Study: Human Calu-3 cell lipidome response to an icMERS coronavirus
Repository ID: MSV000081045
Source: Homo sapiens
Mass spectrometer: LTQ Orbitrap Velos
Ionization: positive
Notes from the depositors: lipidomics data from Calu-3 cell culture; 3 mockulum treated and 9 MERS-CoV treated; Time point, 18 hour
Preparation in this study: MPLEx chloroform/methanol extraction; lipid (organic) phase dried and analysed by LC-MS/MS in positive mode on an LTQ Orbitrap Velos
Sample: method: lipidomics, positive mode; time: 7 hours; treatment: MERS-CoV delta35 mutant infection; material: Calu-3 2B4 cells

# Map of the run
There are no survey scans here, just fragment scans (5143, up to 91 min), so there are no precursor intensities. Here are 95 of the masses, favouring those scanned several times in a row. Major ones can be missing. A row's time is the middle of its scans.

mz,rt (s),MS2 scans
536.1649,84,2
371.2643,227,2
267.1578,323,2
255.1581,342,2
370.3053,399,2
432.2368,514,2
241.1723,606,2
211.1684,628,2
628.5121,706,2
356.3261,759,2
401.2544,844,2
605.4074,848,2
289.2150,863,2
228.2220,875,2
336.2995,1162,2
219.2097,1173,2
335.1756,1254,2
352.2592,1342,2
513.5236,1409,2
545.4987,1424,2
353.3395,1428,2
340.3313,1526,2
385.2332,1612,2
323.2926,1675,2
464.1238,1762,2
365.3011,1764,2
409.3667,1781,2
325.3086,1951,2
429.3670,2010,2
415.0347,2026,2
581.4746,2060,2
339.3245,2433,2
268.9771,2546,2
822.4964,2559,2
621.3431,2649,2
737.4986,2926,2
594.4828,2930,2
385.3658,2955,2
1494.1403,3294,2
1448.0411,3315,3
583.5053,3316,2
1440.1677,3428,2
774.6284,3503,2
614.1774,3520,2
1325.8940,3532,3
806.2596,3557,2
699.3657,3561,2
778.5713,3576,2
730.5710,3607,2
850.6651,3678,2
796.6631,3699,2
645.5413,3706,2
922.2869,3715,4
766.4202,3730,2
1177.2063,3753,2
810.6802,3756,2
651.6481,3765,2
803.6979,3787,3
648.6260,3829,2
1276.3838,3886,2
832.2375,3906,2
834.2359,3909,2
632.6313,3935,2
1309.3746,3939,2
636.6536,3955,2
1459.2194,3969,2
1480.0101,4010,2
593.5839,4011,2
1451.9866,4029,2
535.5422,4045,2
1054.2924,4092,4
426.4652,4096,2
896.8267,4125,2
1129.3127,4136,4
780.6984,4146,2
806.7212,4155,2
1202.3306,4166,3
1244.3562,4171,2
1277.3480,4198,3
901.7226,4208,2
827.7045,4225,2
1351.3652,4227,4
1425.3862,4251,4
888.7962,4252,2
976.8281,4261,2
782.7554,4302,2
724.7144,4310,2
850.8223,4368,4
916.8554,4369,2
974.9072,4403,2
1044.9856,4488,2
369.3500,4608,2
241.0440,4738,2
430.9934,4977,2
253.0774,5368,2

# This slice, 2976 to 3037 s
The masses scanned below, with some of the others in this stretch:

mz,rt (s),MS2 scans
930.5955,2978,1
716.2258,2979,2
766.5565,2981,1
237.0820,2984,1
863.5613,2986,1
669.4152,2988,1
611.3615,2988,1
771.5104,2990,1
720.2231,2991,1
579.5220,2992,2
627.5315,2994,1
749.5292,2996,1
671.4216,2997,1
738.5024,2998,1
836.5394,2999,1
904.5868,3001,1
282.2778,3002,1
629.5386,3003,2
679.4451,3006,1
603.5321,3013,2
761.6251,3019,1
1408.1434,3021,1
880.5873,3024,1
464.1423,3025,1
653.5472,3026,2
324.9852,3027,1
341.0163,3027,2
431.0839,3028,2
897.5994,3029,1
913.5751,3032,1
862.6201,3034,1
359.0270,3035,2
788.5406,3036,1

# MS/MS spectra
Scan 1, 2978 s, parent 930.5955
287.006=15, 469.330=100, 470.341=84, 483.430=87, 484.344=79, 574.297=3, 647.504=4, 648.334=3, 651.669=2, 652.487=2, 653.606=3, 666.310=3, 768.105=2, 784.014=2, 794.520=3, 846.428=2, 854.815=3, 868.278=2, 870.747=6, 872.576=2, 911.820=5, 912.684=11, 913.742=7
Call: Best ion formula, uncertain: C49H87NO13P+. What was isolated is the M+2 isotope of that ion.

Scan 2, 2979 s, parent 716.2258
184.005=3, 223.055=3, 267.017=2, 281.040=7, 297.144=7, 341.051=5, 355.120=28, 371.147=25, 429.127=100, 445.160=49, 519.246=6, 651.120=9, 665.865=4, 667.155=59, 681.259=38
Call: Likely siloxane background ion. This scan alone may not settle the call.

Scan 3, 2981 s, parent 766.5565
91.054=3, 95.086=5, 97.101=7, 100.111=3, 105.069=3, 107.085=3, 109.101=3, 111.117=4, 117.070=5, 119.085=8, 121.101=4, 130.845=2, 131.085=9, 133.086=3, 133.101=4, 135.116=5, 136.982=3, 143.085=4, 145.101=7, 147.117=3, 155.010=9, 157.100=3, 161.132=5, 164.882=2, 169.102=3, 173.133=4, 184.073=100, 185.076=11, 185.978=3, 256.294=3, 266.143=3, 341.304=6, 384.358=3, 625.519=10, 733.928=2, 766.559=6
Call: Best ion formula, uncertain: C40H81NO10P+. This scan alone may not settle the call.

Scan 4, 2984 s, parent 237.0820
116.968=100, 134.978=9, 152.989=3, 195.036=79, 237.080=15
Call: Likely inorganic or metal-containing ion.

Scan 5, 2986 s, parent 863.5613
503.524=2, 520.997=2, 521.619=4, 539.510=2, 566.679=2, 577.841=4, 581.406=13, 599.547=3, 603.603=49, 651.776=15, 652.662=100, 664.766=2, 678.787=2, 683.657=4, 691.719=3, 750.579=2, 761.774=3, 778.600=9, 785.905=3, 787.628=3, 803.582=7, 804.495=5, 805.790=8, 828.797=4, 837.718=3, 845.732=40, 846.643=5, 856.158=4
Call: Best ion formula, uncertain: C45H84O13P+. Another ion of the same compound would help confirm this. Some main peaks are unassigned, so the spectrum may be mixed.

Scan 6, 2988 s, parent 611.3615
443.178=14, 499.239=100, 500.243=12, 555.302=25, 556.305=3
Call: Best ion formula, uncertain: C40H52O3P+. Likely class: Benzene and substituted derivatives.
Ranked candidates for C40H51O3P [M+H]+: 0.10 CC(C)(C)c1ccc(OP(Oc2ccc(-c3ccccc3)cc2)Oc2ccc(C(C)(C)C)cc2C(C)(C)C)c(C(C)(C)C)c1 (in silico); 0.90 something else

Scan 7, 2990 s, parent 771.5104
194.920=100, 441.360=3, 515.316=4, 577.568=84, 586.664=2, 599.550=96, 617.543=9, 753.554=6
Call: Best ion formula, uncertain: C42H76O10P+. This scan alone may not settle the call. Some main peaks are unassigned, so the spectrum may be mixed.

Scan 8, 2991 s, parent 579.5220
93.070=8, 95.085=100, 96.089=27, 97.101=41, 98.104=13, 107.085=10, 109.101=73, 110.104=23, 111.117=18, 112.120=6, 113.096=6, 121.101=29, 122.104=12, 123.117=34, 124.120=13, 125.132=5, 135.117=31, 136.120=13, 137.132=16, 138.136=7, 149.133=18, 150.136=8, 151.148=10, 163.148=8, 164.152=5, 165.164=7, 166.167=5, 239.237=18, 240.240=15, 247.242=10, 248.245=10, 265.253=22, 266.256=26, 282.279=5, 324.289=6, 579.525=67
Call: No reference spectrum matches. Candidate ion formulas, none certain: C39H67N2O+ 0.33. Small ions: 135.117 C10H15+, 123.117 C9H15+, 109.101 C8H13+, 97.101 C7H13+, 95.085 C7H11+.

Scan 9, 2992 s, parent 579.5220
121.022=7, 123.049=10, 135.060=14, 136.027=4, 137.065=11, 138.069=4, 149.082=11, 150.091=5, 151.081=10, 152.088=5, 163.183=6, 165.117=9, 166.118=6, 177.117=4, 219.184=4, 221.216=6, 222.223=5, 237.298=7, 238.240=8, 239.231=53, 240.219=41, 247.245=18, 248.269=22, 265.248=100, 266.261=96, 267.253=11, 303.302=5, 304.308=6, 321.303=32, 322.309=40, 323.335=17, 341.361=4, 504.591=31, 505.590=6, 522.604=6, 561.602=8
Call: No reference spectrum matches. No confident formula. Small ions: 150.091 C9H12NO+, 149.082 C7H9N4+.

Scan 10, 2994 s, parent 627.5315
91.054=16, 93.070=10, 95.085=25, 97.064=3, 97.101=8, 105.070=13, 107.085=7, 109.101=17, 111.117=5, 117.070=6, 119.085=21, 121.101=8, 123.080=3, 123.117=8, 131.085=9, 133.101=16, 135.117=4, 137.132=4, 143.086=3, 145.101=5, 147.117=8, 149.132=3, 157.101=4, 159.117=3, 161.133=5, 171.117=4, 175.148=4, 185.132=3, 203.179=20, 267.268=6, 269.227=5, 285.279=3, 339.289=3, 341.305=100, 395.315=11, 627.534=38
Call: Assigned product ions: 341.305 C21H41O3+, 95.085 C7H11+. Best ion formula, uncertain: C41H71O4+.

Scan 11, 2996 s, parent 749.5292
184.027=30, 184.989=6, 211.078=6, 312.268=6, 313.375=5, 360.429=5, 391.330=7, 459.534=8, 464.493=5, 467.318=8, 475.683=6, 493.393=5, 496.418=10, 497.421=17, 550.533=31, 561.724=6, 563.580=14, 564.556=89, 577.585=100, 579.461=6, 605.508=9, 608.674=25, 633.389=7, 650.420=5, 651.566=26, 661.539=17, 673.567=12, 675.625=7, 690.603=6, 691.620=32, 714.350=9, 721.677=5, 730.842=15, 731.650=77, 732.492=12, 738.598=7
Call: Best ion formula, uncertain: C40H78O10P+. This scan alone may not settle the call.

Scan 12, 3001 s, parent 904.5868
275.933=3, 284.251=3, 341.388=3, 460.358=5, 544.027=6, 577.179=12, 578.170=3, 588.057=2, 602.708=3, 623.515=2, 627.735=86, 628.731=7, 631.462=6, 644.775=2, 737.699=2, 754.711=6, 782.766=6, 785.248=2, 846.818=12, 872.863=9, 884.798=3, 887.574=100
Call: Best ion formula, uncertain: C47H87NO13P+. This scan alone may not settle the call. Some main peaks are unassigned, so the spectrum may be mixed.

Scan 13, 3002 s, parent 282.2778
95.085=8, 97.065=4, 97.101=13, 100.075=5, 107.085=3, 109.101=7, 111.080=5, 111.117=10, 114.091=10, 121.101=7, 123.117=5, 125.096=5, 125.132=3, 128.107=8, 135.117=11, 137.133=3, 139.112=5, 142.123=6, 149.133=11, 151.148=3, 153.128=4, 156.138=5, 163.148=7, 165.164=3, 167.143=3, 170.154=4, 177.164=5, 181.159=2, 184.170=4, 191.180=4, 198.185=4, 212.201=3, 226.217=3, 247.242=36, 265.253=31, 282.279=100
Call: Fragments: 265.253 C18H33O+, 247.242 C18H31+. Tentatively the lipid FA 18:1 amide (C18H35NO, [M+H]+).

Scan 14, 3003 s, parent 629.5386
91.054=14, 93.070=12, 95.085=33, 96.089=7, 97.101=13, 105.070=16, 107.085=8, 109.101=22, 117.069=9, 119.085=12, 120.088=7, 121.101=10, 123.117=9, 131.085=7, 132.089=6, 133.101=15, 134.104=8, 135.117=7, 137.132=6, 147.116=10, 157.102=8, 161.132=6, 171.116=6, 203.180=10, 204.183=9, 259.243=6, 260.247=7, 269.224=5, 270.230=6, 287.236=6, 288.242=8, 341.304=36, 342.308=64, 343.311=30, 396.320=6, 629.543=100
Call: Best ion formula, uncertain: C41H71O4+. What was isolated is the M+2 isotope of that ion.

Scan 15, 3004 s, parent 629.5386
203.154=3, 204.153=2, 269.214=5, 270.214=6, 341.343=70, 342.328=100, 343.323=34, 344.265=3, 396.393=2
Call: The ion is C41H71O4+. What was isolated is the M+2 isotope of that ion.

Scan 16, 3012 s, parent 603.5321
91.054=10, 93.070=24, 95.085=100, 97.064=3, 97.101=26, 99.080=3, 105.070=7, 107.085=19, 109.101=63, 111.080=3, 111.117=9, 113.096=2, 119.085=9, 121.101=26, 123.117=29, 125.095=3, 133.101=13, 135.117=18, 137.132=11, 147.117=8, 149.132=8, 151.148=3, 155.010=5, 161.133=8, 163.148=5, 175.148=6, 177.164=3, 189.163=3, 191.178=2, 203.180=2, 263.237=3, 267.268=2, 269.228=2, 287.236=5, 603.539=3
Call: Assigned product ions: 123.117 C9H15+, 109.101 C8H13+, 95.085 C7H11+. C39H71O4+; most likely C39H72O5 as [M+H-H2O]+. No structure assigned.

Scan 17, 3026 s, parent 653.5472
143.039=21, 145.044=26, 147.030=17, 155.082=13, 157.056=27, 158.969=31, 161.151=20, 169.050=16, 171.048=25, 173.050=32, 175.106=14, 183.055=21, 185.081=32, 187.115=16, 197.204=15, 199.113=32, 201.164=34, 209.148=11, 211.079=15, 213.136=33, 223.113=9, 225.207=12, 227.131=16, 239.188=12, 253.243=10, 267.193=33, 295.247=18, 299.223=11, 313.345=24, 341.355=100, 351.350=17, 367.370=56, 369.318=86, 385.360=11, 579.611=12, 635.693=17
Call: The ion is C43H73O4+. This scan alone may not settle the call. Some main peaks are unassigned, so the spectrum may be mixed.

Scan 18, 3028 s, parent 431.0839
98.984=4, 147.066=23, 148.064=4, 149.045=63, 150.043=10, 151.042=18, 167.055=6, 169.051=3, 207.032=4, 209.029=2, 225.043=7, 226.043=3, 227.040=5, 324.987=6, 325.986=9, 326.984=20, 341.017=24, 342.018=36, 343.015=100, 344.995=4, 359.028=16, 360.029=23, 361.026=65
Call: Likely metal adduct ion.

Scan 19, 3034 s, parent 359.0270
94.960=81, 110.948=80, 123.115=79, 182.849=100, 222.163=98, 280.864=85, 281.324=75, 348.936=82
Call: Likely inorganic or metal-containing ion.

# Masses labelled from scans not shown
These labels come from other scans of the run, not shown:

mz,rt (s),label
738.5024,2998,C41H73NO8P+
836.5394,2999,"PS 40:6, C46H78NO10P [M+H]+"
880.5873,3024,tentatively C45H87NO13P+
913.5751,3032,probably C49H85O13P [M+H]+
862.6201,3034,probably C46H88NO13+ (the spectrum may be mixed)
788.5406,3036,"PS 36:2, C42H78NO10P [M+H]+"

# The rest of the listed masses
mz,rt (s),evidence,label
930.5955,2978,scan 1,perhaps an isotope peak of C49H87NO13P+
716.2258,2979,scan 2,probably a siloxane background ion
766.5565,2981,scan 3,tentatively C40H81NO10P+
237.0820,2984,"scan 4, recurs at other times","probably an inorganic or metal-containing ion (perhaps background, or a peak's tail)"
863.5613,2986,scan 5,tentatively C45H84O13P+ (the spectrum may be mixed)
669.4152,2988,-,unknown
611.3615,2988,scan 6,tentatively C40H52O3P+
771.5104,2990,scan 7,tentatively C42H76O10P+ (the spectrum may be mixed)
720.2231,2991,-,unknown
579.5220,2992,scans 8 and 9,unknown
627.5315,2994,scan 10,tentatively C41H71O4+
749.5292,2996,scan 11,tentatively C40H78O10P+
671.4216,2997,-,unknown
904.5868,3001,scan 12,tentatively C47H87NO13P+ (the spectrum may be mixed)
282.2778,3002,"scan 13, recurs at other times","tentatively FA 18:1 amide, C18H35NO [M+H]+, usually a lab contaminant (perhaps background, or a peak's tail)"
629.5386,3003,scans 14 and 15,perhaps an isotope peak of C41H71O4+
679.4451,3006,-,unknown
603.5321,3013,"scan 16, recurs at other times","probably C39H72O5 [M+H-H2O]+ (perhaps background, or a peak's tail)"
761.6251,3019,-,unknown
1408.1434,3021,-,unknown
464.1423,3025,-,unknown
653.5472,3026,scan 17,probably C43H73O4+ (the spectrum may be mixed)
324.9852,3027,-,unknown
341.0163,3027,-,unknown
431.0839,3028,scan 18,probably a metal adduct ion
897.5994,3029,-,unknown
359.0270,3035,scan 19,probably an inorganic or metal-containing ion